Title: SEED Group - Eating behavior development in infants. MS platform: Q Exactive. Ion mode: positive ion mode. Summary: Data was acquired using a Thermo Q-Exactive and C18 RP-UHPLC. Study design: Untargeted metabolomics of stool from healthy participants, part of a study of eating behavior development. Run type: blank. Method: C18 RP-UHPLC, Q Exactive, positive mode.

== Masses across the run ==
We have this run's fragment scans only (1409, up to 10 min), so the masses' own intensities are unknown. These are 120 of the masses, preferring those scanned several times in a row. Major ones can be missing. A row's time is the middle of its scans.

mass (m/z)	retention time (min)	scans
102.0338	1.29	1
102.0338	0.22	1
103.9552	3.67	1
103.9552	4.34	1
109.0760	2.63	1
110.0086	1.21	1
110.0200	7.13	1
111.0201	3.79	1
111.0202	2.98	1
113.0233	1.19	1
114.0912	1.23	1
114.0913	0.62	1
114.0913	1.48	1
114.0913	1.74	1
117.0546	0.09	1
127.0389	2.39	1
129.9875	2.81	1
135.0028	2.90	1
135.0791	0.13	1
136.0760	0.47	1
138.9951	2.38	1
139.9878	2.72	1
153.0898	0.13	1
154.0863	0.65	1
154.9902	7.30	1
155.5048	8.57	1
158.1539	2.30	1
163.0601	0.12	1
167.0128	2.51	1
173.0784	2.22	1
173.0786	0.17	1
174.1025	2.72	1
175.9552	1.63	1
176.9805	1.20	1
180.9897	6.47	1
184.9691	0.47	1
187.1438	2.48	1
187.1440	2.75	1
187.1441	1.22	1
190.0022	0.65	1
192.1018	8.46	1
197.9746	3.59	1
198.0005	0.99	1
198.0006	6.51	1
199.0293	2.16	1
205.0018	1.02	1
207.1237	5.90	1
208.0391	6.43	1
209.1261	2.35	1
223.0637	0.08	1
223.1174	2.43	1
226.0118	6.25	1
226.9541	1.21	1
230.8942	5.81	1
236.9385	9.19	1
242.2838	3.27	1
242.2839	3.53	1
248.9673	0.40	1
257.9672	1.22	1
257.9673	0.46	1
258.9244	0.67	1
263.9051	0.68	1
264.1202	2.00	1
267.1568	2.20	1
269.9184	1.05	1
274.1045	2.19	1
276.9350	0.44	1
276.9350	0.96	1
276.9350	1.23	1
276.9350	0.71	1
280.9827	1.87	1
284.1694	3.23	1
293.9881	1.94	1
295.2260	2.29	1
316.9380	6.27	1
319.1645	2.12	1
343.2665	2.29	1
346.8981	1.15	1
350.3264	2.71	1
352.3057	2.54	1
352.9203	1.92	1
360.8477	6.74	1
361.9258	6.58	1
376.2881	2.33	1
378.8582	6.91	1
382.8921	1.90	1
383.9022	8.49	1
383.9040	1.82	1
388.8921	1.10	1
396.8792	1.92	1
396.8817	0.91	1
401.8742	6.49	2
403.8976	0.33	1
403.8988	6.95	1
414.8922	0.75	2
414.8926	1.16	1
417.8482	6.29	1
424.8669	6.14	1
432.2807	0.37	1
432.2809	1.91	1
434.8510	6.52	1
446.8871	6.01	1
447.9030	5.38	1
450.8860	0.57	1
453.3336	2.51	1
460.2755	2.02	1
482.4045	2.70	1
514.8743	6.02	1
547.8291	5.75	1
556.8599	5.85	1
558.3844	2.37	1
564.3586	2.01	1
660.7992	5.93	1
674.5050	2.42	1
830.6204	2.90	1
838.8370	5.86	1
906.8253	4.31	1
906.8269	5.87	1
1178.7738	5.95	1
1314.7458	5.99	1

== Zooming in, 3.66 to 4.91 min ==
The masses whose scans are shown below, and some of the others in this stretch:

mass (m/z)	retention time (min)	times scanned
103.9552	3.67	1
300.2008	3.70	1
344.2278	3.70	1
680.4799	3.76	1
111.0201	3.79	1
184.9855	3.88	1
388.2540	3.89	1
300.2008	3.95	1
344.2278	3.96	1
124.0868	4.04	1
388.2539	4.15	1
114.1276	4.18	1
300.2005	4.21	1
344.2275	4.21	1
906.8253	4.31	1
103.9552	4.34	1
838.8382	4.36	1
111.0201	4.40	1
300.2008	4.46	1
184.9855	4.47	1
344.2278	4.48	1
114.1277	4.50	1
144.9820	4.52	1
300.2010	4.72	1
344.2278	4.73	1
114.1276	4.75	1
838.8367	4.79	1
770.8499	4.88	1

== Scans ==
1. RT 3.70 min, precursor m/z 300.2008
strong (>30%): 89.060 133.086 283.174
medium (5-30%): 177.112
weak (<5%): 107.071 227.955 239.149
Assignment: C12H26O7, seen as [M+NH4]+; assigned to Hexaethylene glycol, OCCOCCOCCOCCOCCOCCO. Estimated probability 0.95. Class: Organooxygen compounds.
Chance of each structure for C12H26O7 [M+NH4]+: Hexaethylene glycol, OCCOCCOCCOCCOCCOCCO, p=0.95; none of these, p=0.05
Annotated peaks: 89.060: C4H9O2+; 133.086: C6H13O3+; 283.174: C12H27O7+ (NH3 lost)

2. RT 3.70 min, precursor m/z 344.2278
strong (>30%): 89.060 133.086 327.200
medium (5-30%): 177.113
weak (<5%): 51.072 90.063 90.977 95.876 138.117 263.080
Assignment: C14H30O8, seen as [M+NH4]+; assigned to heptaethylene glycol, OCCOCCOCCOCCOCCOCCOCCO. Estimated probability 0.95.
Chance of each structure for C14H30O8 [M+NH4]+: heptaethylene glycol, OCCOCCOCCOCCOCCOCCOCCO, p=0.95; none of these, p=0.05
Annotated peaks: 89.060: C4H9O2+; 133.086: C6H13O3+; 177.113: C8H17O4+; 327.200: C14H31O8+ (NH3 lost)

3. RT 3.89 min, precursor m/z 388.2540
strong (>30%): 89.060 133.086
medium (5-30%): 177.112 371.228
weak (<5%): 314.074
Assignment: C16H34O9, seen as [M+NH4]+; assigned to Octaethylene glycol, OCCOCCOCCOCCOCCOCCOCCOCCO. Estimated probability 0.91. Class: Organooxygen compounds.
Chance of each structure for C16H34O9 [M+NH4]+: Octaethylene glycol, OCCOCCOCCOCCOCCOCCOCCOCCO, p=0.91; none of these, p=0.09
Annotated peaks: 89.060: C4H9O2+; 133.086: C6H13O3+; 177.112: C8H17O4+; 371.228: C16H35O9+ (NH3 lost)

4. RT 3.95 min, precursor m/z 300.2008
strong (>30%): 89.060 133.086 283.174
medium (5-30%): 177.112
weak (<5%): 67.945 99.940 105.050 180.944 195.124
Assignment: C12H26O7, seen as [M+NH4]+; assigned to Hexaethylene glycol, OCCOCCOCCOCCOCCOCCO. Estimated probability 0.94. Class: Organooxygen compounds.
Chance of each structure for C12H26O7 [M+NH4]+: Hexaethylene glycol, OCCOCCOCCOCCOCCOCCO, p=0.94; none of these, p=0.06
Annotated peaks: 89.060: C4H9O2+; 133.086: C6H13O3+; 283.174: C12H27O7+ (NH3 lost)

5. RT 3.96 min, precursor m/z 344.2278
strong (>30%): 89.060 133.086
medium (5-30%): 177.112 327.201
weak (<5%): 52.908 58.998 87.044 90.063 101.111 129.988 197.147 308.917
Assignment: C14H30O8, seen as [M+NH4]+; assigned to heptaethylene glycol, OCCOCCOCCOCCOCCOCCOCCO. Estimated probability 0.95.
Chance of each structure for C14H30O8 [M+NH4]+: heptaethylene glycol, OCCOCCOCCOCCOCCOCCOCCO, p=0.95; none of these, p=0.05
Annotated peaks: 87.044: C4H7O2+; 89.060: C4H9O2+; 133.086: C6H13O3+; 177.112: C8H17O4+; 327.201: C14H31O8+ (NH3 lost)

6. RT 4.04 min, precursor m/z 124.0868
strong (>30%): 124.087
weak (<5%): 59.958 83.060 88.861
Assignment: Composition C6H10N3+; not identified further. Estimated probability 0.99.
Annotated peaks: 83.060: C4H7N2+ (C2H3N lost); 124.087: C6H10N3+ precursor

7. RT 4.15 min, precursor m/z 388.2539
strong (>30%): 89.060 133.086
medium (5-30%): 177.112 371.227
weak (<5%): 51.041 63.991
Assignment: C16H34O9, seen as [M+NH4]+; assigned to Octaethylene glycol, OCCOCCOCCOCCOCCOCCOCCOCCO. Estimated probability 0.90. Class: Organooxygen compounds.
Chance of each structure for C16H34O9 [M+NH4]+: Octaethylene glycol, OCCOCCOCCOCCOCCOCCOCCOCCO, p=0.90; none of these, p=0.10
Annotated peaks: 89.060: C4H9O2+; 133.086: C6H13O3+; 177.112: C8H17O4+; 371.227: C16H35O9+ (NH3 lost)

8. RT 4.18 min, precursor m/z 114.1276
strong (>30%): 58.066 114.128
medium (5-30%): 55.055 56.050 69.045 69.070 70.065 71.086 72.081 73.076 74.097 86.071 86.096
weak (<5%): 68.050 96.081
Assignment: Composition C7H16N+; not identified further. Estimated probability 0.98.
Annotated peaks: 55.055: C4H7+ (C3H9N lost); 56.050: C3H6N+ (C4H10 lost); 58.066: C3H8N+ (C4H8 lost); 69.070: C5H9+ (C2H7N lost); 70.065: C4H8N+ (C3H8 lost); 71.086: C5H11+ (C2H5N lost); 72.081: C4H10N+ (C3H6 lost); 74.097: C4H12N+ (C3H4 lost); 86.096: C5H12N+ (C2H4 lost); 114.128: C7H16N+ precursor

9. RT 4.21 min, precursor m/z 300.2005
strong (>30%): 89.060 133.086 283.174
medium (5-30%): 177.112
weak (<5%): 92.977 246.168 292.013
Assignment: C12H26O7, seen as [M+NH4]+; assigned to Hexaethylene glycol, OCCOCCOCCOCCOCCOCCO. Estimated probability 0.94.
Chance of each structure for C12H26O7 [M+NH4]+: Hexaethylene glycol, OCCOCCOCCOCCOCCOCCO, p=0.94; none of these, p=0.06
Annotated peaks: 89.060: C4H9O2+; 133.086: C6H13O3+; 283.174: C12H27O7+ (NH3 lost)

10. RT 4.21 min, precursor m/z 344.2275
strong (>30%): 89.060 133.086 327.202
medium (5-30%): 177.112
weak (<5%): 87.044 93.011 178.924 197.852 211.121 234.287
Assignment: C14H30O8, seen as [M+NH4]+; assigned to heptaethylene glycol, OCCOCCOCCOCCOCCOCCOCCO. Estimated probability 0.95.
Chance of each structure for C14H30O8 [M+NH4]+: heptaethylene glycol, OCCOCCOCCOCCOCCOCCOCCO, p=0.95; none of these, p=0.05
Annotated peaks: 87.044: C4H7O2+; 89.060: C4H9O2+; 133.086: C6H13O3+; 177.112: C8H17O4+; 327.202: C14H31O8+ (NH3 lost)

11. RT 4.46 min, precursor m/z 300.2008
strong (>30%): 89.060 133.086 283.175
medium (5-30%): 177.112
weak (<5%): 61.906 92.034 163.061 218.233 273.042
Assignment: C12H26O7, seen as [M+NH4]+; assigned to Hexaethylene glycol, OCCOCCOCCOCCOCCOCCO. Estimated probability 0.94.
Chance of each structure for C12H26O7 [M+NH4]+: Hexaethylene glycol, OCCOCCOCCOCCOCCOCCO, p=0.94; none of these, p=0.06
Annotated peaks: 89.060: C4H9O2+; 133.086: C6H13O3+; 283.175: C12H27O7+ (NH3 lost)

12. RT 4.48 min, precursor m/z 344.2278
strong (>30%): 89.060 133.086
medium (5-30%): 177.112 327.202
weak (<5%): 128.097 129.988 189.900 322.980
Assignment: C14H30O8, seen as [M+NH4]+; assigned to heptaethylene glycol, OCCOCCOCCOCCOCCOCCOCCO. Estimated probability 0.95. Class: Organooxygen compounds.
Chance of each structure for C14H30O8 [M+NH4]+: heptaethylene glycol, OCCOCCOCCOCCOCCOCCOCCO, p=0.95; none of these, p=0.05
Annotated peaks: 89.060: C4H9O2+; 133.086: C6H13O3+; 177.112: C8H17O4+; 327.202: C14H31O8+ (NH3 lost)

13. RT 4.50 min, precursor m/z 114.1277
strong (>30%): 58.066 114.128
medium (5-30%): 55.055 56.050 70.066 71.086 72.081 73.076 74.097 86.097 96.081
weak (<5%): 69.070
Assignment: Composition C7H16N+; not identified further. Estimated probability 0.98.
Annotated peaks: 55.055: C4H7+ (C3H9N lost); 56.050: C3H6N+ (C4H10 lost); 58.066: C3H8N+ (C4H8 lost); 69.070: C5H9+ (C2H7N lost); 70.066: C4H8N+ (C3H8 lost); 71.086: C5H11+ (C2H5N lost); 72.081: C4H10N+ (C3H6 lost); 74.097: C4H12N+ (C3H4 lost); 86.097: C5H12N+ (C2H4 lost); 114.128: C7H16N+ precursor

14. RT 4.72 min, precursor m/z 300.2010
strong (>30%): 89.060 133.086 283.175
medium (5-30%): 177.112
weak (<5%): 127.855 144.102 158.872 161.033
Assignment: C12H26O7, seen as [M+NH4]+; assigned to Hexaethylene glycol, OCCOCCOCCOCCOCCOCCO. Estimated probability 0.94. Class: Organooxygen compounds.
Chance of each structure for C12H26O7 [M+NH4]+: Hexaethylene glycol, OCCOCCOCCOCCOCCOCCO, p=0.94; none of these, p=0.06
Annotated peaks: 89.060: C4H9O2+; 133.086: C6H13O3+; 283.175: C12H27O7+ (NH3 lost)

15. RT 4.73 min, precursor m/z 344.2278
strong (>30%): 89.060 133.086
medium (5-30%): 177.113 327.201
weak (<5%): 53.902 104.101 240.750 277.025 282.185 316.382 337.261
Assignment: C14H30O8, seen as [M+NH4]+; assigned to heptaethylene glycol, OCCOCCOCCOCCOCCOCCOCCO. Estimated probability 0.95.
Chance of each structure for C14H30O8 [M+NH4]+: heptaethylene glycol, OCCOCCOCCOCCOCCOCCOCCO, p=0.95; none of these, p=0.05
Annotated peaks: 89.060: C4H9O2+; 133.086: C6H13O3+; 177.113: C8H17O4+; 327.201: C14H31O8+ (NH3 lost)

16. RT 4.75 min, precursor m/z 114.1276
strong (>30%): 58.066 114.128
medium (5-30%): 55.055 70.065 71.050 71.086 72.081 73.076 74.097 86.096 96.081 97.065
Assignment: C7H16N+; most likely C7H15N as [M+H]+. No structure assigned. Estimated probability 0.83.
Annotated peaks: 55.055: C4H7+ (C3H9N lost); 58.066: C3H8N+ (C4H8 lost); 70.065: C4H8N+ (C3H8 lost); 71.086: C5H11+ (C2H5N lost); 72.081: C4H10N+ (C3H6 lost); 74.097: C4H12N+ (C3H4 lost); 86.096: C5H12N+ (C2H4 lost); 114.128: C7H16N+ precursor

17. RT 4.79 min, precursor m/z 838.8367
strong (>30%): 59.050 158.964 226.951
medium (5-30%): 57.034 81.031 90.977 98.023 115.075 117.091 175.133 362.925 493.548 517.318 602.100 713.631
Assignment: By mass alone: 115.075 C6H11O2+, 98.023 C4H4NO2+, 59.050 C3H7O+, 57.034 C3H5O+.

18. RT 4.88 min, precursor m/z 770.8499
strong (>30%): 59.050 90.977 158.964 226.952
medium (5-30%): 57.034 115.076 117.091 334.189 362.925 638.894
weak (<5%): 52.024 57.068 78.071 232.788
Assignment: By mass alone: 117.091 C6H13O2+, 115.076 C6H11O2+, 59.050 C3H7O+, 57.034 C3H5O+.

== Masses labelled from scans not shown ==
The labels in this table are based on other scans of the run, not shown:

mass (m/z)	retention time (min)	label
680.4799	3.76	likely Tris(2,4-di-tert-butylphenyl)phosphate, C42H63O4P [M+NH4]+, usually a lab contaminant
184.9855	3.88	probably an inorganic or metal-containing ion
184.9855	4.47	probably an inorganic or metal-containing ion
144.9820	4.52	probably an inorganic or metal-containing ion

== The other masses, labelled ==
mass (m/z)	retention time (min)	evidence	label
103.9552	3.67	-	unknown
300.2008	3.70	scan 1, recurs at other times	Hexaethylene glycol, C12H26O7 [M+NH4]+, usually a lab contaminant (perhaps background, or a peak's tail)
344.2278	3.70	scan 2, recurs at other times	heptaethylene glycol, C14H30O8 [M+NH4]+, usually a lab contaminant (perhaps background, or a peak's tail)
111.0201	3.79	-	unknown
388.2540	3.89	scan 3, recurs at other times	Octaethylene glycol, C16H34O9 [M+NH4]+, usually a lab contaminant (perhaps background, or a peak's tail)
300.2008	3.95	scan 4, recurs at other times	Hexaethylene glycol, C12H26O7 [M+NH4]+, usually a lab contaminant (perhaps background, or a peak's tail)
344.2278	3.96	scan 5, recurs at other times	heptaethylene glycol, C14H30O8 [M+NH4]+, usually a lab contaminant (perhaps background, or a peak's tail)
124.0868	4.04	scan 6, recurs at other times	C6H10N3+ (perhaps background, or a peak's tail)
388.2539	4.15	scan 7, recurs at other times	Octaethylene glycol, C16H34O9 [M+NH4]+, usually a lab contaminant (perhaps background, or a peak's tail)
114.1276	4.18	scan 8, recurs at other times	C7H16N+ (perhaps background, or a peak's tail)
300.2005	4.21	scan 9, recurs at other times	Hexaethylene glycol, C12H26O7 [M+NH4]+, usually a lab contaminant (perhaps background, or a peak's tail)
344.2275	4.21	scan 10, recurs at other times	heptaethylene glycol, C14H30O8 [M+NH4]+, usually a lab contaminant (perhaps background, or a peak's tail)
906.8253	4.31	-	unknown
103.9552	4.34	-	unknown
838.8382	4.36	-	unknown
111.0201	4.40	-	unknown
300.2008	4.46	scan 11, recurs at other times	Hexaethylene glycol, C12H26O7 [M+NH4]+, usually a lab contaminant (perhaps background, or a peak's tail)
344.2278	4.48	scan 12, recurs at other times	heptaethylene glycol, C14H30O8 [M+NH4]+, usually a lab contaminant (perhaps background, or a peak's tail)
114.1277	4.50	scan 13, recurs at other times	C7H16N+ (perhaps background, or a peak's tail)
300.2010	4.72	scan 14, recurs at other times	Hexaethylene glycol, C12H26O7 [M+NH4]+, usually a lab contaminant (perhaps background, or a peak's tail)
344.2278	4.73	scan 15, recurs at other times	heptaethylene glycol, C14H30O8 [M+NH4]+, usually a lab contaminant (perhaps background, or a peak's tail)
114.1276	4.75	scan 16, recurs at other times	probably C7H15N [M+H]+ (perhaps background, or a peak's tail)
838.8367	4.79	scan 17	unknown
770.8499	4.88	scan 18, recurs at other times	unknown (perhaps background, or a peak's tail)